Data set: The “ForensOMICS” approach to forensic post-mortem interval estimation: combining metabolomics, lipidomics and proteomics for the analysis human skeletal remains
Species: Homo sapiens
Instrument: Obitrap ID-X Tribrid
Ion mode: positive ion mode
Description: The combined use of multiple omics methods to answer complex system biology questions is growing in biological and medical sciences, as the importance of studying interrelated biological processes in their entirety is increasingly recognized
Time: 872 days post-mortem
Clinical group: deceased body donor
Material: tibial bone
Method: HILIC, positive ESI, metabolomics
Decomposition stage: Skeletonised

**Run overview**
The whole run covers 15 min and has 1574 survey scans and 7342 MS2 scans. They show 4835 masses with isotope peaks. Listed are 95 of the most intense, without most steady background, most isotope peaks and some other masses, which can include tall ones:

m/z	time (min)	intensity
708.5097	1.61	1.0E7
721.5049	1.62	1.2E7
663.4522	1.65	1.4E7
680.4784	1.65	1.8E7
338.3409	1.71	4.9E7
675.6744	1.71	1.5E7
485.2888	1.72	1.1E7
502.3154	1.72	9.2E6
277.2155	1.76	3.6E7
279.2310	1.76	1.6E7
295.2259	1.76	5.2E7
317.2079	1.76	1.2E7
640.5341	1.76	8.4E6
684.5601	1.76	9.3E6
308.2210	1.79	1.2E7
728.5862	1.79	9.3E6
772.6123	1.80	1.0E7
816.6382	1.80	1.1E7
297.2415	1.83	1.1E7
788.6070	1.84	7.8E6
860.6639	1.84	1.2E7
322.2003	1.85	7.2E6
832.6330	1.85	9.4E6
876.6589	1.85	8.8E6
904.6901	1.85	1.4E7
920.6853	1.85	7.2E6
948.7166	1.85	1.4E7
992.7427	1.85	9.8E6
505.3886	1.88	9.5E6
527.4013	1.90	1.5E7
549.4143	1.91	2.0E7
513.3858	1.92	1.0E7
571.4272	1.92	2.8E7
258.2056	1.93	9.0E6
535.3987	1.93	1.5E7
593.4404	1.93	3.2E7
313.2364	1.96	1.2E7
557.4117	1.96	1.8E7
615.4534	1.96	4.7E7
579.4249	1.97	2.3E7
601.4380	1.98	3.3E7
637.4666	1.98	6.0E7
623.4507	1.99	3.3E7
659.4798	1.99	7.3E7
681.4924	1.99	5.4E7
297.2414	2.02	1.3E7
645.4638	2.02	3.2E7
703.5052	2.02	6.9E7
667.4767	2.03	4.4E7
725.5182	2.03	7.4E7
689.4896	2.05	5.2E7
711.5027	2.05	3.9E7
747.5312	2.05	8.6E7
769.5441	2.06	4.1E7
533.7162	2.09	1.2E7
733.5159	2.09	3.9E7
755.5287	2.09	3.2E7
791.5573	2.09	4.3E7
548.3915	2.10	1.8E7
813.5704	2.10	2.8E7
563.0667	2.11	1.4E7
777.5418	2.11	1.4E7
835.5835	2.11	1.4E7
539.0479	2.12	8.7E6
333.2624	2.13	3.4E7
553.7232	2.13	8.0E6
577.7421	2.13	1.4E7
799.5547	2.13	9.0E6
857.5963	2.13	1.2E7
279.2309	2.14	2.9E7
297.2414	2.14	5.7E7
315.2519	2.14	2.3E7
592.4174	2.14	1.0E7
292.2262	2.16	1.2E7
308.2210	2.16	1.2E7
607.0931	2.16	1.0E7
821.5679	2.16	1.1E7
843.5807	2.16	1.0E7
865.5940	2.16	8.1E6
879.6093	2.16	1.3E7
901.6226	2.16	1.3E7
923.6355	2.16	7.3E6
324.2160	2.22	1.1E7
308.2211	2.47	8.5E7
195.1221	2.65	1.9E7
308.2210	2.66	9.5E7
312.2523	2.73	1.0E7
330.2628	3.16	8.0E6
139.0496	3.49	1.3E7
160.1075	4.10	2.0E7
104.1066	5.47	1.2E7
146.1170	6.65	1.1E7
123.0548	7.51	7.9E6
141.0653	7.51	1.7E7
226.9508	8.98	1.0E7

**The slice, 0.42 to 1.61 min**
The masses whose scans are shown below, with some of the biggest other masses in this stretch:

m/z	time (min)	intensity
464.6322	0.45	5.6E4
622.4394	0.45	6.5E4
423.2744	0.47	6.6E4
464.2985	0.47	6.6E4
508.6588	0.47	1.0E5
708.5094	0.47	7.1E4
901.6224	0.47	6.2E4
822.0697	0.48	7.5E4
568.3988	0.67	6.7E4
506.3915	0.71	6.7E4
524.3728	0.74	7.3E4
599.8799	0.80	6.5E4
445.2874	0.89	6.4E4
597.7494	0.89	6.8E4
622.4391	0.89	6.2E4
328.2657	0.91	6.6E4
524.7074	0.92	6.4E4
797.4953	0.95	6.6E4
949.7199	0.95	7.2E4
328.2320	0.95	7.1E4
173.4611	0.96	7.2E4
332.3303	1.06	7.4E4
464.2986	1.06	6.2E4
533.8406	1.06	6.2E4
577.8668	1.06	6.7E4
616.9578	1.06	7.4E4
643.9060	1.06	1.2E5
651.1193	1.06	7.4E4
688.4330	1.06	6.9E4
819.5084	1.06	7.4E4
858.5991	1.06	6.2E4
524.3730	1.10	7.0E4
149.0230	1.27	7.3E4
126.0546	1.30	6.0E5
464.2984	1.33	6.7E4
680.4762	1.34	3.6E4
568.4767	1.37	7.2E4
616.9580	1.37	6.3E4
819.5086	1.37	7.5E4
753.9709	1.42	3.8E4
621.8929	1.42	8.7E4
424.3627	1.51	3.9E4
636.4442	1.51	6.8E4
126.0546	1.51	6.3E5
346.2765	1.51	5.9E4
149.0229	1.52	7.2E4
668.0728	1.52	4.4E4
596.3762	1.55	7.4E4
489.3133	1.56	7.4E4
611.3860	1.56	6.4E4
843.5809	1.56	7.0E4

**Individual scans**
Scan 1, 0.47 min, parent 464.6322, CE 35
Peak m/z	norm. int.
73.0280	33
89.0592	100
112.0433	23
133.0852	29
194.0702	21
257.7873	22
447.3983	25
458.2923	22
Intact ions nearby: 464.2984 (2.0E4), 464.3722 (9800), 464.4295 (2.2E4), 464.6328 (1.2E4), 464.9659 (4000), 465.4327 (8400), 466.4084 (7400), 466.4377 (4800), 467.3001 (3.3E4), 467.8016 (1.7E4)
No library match. No confident formula. The spectrum may be mixed.

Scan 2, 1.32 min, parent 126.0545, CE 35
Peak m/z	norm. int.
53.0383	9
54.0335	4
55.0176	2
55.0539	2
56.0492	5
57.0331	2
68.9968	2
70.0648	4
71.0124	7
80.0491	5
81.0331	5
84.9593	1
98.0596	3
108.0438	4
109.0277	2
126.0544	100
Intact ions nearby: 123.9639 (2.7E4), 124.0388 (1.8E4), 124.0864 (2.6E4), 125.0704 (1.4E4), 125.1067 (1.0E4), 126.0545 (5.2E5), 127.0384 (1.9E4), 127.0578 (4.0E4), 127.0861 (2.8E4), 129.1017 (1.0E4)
Composition C6H8NO2+; not identified further.
Peak formulas, by exact mass:
126.0544 C6H8NO2+ (precursor)
109.0277 C6H5O2+
108.0438 C6H6NO+
98.0596 C5H8NO+
81.0331 C5H5O+
80.0491 C5H6N+
71.0124 C3H3O2+
70.0648 C4H8N+
68.9968 C3HO2+
57.0331 C3H5O+
56.0492 C3H6N+
55.0539 C4H7+
55.0176 C3H3O+
54.0335 C3H4N+
53.0383 C4H5+

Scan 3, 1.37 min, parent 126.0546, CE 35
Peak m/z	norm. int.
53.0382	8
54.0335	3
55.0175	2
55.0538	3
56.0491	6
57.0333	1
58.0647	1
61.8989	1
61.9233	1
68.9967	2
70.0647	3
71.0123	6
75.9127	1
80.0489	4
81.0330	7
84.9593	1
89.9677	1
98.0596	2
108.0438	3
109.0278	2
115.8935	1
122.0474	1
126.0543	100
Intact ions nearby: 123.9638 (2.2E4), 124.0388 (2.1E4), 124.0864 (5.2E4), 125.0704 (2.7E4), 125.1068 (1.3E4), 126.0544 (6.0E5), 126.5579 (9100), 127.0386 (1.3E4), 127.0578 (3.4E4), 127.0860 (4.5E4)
Composition C6H8NO2+; not identified further.
Peak formulas, by exact mass:
126.0543 C6H8NO2+ (precursor)
109.0278 C6H5O2+
108.0438 C6H6NO+
98.0596 C5H8NO+
81.0330 C5H5O+
80.0489 C5H6N+
71.0123 C3H3O2+
70.0647 C4H8N+
68.9967 C3HO2+
57.0333 C3H5O+
56.0491 C3H6N+
55.0538 C4H7+
55.0175 C3H3O+
54.0335 C3H4N+
53.0382 C4H5+

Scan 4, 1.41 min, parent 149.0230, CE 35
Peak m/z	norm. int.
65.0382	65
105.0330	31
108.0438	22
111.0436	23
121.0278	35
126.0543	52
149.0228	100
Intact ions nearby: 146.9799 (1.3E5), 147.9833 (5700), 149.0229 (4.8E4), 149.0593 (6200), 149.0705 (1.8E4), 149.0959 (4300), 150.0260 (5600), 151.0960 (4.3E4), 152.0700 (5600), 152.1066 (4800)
Composition C8H5O3+; not identified further.
Peak formulas, by exact mass:
149.0228 C8H5O3+ (precursor)
121.0278 C7H5O2+
105.0330 C7H5O+
65.0382 C5H5+

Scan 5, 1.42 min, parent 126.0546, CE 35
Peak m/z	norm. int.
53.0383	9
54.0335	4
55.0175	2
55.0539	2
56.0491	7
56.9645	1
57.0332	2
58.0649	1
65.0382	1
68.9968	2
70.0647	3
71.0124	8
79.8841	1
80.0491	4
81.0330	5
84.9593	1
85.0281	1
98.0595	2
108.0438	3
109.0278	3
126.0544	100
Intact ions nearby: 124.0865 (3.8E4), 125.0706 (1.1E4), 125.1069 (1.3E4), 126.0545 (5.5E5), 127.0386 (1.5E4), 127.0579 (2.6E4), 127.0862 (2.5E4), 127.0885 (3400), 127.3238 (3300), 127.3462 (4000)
Composition C6H8NO2+; not identified further.
Peak formulas, by exact mass:
126.0544 C6H8NO2+ (precursor)
109.0278 C6H5O2+
108.0438 C6H6NO+
98.0595 C5H8NO+
85.0281 C4H5O2+
81.0330 C5H5O+
80.0491 C5H6N+
71.0124 C3H3O2+
70.0647 C4H8N+
68.9968 C3HO2+
65.0382 C5H5+
57.0332 C3H5O+
56.0491 C3H6N+
55.0539 C4H7+
55.0175 C3H3O+
54.0335 C3H4N+
53.0383 C4H5+

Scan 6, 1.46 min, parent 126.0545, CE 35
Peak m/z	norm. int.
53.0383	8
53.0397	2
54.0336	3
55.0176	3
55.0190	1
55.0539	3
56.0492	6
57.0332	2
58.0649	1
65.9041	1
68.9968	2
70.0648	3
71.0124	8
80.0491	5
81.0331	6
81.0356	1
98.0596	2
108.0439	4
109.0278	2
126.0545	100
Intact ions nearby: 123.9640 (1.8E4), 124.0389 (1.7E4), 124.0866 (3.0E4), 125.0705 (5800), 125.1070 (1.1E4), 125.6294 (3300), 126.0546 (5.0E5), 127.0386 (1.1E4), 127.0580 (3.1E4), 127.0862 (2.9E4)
Composition C6H8NO2+; not identified further.
Peak formulas, by exact mass:
126.0545 C6H8NO2+ (precursor)
109.0278 C6H5O2+
108.0439 C6H6NO+
98.0596 C5H8NO+
81.0331 C5H5O+
80.0491 C5H6N+
71.0124 C3H3O2+
70.0648 C4H8N+
68.9968 C3HO2+
57.0332 C3H5O+
56.0492 C3H6N+
55.0539 C4H7+
55.0176 C3H3O+
54.0336 C3H4N+
53.0383 C4H5+

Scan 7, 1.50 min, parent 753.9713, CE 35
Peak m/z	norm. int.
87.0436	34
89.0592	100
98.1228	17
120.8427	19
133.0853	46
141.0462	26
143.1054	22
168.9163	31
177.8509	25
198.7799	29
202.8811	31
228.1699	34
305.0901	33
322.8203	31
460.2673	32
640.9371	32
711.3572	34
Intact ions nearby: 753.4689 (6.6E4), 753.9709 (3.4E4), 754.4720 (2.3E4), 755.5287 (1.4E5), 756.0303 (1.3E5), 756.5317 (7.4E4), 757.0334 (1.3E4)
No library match. No confident formula. The spectrum may be mixed.

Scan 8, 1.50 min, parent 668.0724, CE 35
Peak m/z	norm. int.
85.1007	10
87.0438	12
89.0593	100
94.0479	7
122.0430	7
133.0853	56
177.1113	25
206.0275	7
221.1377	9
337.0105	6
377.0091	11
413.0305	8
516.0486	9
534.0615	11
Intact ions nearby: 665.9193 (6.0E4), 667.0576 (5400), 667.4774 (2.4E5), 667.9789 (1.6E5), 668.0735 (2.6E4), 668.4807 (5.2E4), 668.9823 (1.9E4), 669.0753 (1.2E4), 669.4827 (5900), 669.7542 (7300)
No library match. No confident formula. The spectrum may be mixed.

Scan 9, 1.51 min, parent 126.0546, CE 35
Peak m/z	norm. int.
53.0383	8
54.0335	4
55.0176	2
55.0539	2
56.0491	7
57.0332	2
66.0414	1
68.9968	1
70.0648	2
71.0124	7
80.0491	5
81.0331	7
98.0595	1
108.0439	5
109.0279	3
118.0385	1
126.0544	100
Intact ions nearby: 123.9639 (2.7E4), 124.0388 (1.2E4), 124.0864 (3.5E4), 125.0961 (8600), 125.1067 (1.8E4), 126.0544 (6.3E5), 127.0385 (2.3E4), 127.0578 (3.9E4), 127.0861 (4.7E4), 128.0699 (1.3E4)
Composition C6H8NO2+; not identified further.
Peak formulas, by exact mass:
126.0544 C6H8NO2+ (precursor)
109.0279 C6H5O2+
108.0439 C6H6NO+
98.0595 C5H8NO+
81.0331 C5H5O+
80.0491 C5H6N+
71.0124 C3H3O2+
70.0648 C4H8N+
68.9968 C3HO2+
57.0332 C3H5O+
56.0491 C3H6N+
55.0539 C4H7+
55.0176 C3H3O+
54.0335 C3H4N+
53.0383 C4H5+

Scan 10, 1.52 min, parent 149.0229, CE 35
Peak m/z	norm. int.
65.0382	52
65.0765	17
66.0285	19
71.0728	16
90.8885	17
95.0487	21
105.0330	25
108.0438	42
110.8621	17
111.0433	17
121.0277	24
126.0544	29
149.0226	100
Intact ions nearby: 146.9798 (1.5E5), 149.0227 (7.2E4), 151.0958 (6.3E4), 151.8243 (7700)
Composition C8H5O3+; not identified further. This scan alone may not settle the call.

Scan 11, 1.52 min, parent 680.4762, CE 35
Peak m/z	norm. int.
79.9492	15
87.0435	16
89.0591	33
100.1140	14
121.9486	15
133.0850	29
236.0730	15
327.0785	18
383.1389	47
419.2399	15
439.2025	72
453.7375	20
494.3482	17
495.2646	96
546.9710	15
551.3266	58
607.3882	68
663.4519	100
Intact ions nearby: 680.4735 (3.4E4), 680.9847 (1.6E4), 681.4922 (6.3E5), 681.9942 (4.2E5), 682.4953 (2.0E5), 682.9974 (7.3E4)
Tentatively Tris(2,4-di-tert-butylphenyl)phosphate, CC(C)(C)c1ccc(OP(=O)(Oc2ccc(C(C)(C)C)cc2C(C)(C)C)Oc2ccc(C(C)(C)C)cc2C(C)(C)C)c(C(C)(C)C)c1 (C42H63O4P, [M+NH4]+).
Structure candidates for C42H63O4P [M+NH4]+, most likely first:
0.51 Tris(2,4-di-tert-butylphenyl)phosphate, CC(C)(C)c1ccc(OP(=O)(Oc2ccc(C(C)(C)C)cc2C(C)(C)C)Oc2ccc(C(C)(C)C)cc2C(C)(C)C)c(C(C)(C)C)c1
0.49 something else
Peak formulas, by exact mass:
663.4519 C42H64O4P+
607.3882 C38H56O4P+
551.3266 C34H48O4P+
495.2646 C30H40O4P+
494.3482 C29H51O4P+•
439.2025 C26H32O4P+
383.1389 C22H24O4P+

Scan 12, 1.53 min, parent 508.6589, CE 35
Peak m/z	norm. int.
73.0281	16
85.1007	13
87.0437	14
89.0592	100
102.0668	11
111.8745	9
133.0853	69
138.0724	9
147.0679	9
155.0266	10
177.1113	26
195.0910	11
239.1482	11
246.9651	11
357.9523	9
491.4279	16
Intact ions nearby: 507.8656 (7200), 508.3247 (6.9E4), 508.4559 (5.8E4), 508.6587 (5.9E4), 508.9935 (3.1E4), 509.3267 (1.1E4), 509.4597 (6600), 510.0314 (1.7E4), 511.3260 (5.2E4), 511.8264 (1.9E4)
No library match. No confident formula. The spectrum may be mixed.

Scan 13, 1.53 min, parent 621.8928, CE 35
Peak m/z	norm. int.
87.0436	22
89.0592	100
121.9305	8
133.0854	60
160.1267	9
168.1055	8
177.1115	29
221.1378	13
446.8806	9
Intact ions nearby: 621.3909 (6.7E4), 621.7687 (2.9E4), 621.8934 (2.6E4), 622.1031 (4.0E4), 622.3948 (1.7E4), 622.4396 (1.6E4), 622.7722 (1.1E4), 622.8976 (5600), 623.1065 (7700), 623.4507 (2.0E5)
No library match. No confident formula. The spectrum may be mixed.

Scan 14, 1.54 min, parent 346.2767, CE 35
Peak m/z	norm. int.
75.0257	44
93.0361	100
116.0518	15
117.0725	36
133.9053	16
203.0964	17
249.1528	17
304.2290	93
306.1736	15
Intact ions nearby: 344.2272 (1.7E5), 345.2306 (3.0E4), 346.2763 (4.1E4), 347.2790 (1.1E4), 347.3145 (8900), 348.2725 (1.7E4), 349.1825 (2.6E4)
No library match. Ranked ion formulas (unconfirmed): C19H40NO2S+, score 0.17. Precursor loses C3H6 to 304.2290.

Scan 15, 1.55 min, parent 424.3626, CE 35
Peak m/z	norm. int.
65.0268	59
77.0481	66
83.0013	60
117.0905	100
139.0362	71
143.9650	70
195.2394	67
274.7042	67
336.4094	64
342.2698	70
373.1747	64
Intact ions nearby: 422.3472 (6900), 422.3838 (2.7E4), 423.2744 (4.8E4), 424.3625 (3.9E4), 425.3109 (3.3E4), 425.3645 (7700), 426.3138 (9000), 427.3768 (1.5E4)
Best ion formula, uncertain: C22H50NO6+. This scan alone may not settle the call. Much of the strong signal is not assigned to this ion.

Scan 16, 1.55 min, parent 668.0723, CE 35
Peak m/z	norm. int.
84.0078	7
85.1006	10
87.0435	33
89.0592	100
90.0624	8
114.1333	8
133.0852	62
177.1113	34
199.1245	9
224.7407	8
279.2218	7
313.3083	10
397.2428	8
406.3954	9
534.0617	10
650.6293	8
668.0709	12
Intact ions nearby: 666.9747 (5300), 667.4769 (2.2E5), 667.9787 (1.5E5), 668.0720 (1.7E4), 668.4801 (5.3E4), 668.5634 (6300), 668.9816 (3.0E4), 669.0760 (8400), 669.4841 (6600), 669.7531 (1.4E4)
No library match. No confident formula. The spectrum may be mixed.

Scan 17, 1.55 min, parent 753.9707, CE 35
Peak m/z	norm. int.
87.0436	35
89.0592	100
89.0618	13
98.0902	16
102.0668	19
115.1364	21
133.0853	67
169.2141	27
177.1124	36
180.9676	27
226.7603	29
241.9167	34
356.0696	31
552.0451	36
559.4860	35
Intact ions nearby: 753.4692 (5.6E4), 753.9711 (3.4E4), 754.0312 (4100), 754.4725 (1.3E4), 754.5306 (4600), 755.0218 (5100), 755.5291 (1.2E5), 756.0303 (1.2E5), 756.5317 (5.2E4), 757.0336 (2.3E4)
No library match. No confident formula. The spectrum may be mixed.

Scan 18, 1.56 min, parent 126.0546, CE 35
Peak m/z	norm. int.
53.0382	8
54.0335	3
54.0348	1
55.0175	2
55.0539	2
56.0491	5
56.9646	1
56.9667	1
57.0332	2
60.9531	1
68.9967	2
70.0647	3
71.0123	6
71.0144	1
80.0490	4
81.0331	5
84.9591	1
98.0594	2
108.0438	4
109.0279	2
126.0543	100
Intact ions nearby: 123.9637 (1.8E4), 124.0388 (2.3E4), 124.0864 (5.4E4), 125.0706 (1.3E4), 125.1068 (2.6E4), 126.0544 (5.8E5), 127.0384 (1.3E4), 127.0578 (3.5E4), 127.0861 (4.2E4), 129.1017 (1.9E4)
Composition C6H8NO2+; not identified further.
Peak formulas, by exact mass:
126.0543 C6H8NO2+ (precursor)
109.0279 C6H5O2+
108.0438 C6H6NO+
98.0594 C5H8NO+
81.0331 C5H5O+
80.0490 C5H6N+
71.0123 C3H3O2+
70.0647 C4H8N+
68.9967 C3HO2+
57.0332 C3H5O+
56.0491 C3H6N+
55.0539 C4H7+
55.0175 C3H3O+
54.0335 C3H4N+
53.0382 C4H5+

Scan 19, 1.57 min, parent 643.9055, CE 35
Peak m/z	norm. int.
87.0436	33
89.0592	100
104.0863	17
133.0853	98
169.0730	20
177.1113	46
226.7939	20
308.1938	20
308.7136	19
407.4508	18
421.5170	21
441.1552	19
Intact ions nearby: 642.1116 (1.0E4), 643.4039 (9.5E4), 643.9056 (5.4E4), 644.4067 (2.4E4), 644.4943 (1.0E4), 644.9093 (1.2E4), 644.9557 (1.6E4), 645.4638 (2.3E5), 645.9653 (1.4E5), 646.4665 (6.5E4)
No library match. No confident formula. The spectrum may be mixed.

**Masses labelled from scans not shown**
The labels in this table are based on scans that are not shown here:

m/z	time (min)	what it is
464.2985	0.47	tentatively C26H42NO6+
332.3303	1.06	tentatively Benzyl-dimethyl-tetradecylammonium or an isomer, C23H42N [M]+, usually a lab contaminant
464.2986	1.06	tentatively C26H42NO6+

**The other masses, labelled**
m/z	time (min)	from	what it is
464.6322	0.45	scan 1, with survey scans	probably an isotope peak of 464.2985
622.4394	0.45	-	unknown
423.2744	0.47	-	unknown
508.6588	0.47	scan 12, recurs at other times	unknown (perhaps background, or a peak's tail)
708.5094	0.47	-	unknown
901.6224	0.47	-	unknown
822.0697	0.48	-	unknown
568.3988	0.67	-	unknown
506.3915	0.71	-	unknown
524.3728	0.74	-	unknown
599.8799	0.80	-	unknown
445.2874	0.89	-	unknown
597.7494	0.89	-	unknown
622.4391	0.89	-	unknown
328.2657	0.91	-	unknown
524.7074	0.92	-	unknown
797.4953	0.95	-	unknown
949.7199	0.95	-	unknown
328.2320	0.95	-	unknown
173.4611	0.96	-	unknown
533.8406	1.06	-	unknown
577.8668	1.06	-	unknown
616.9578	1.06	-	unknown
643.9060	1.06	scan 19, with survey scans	probably an isotope peak of 643.4044
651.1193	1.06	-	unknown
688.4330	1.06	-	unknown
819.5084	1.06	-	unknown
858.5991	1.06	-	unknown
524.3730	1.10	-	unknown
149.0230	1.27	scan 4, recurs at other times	C8H5O3+ (perhaps background, or a peak's tail)
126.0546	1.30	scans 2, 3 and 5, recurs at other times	C6H8NO2+ (perhaps background, or a peak's tail)
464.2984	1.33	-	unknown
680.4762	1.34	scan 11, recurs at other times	tentatively Tris(2,4-di-tert-butylphenyl)phosphate, C42H63O4P [M+NH4]+, usually a lab contaminant (perhaps background, or a peak's tail)
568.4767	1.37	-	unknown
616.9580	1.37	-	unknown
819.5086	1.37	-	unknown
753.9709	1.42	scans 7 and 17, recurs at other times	unknown (perhaps background, or a peak's tail)
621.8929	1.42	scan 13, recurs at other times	unknown (perhaps background, or a peak's tail)
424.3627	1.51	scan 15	tentatively C22H50NO6+ (the spectrum may be mixed)
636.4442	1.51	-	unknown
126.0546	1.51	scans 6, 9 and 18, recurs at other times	C6H8NO2+ (perhaps background, or a peak's tail)
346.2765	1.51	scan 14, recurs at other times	unknown (perhaps background, or a peak's tail)
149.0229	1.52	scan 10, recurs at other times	probably C8H5O3+ (perhaps background, or a peak's tail)
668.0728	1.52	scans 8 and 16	unknown
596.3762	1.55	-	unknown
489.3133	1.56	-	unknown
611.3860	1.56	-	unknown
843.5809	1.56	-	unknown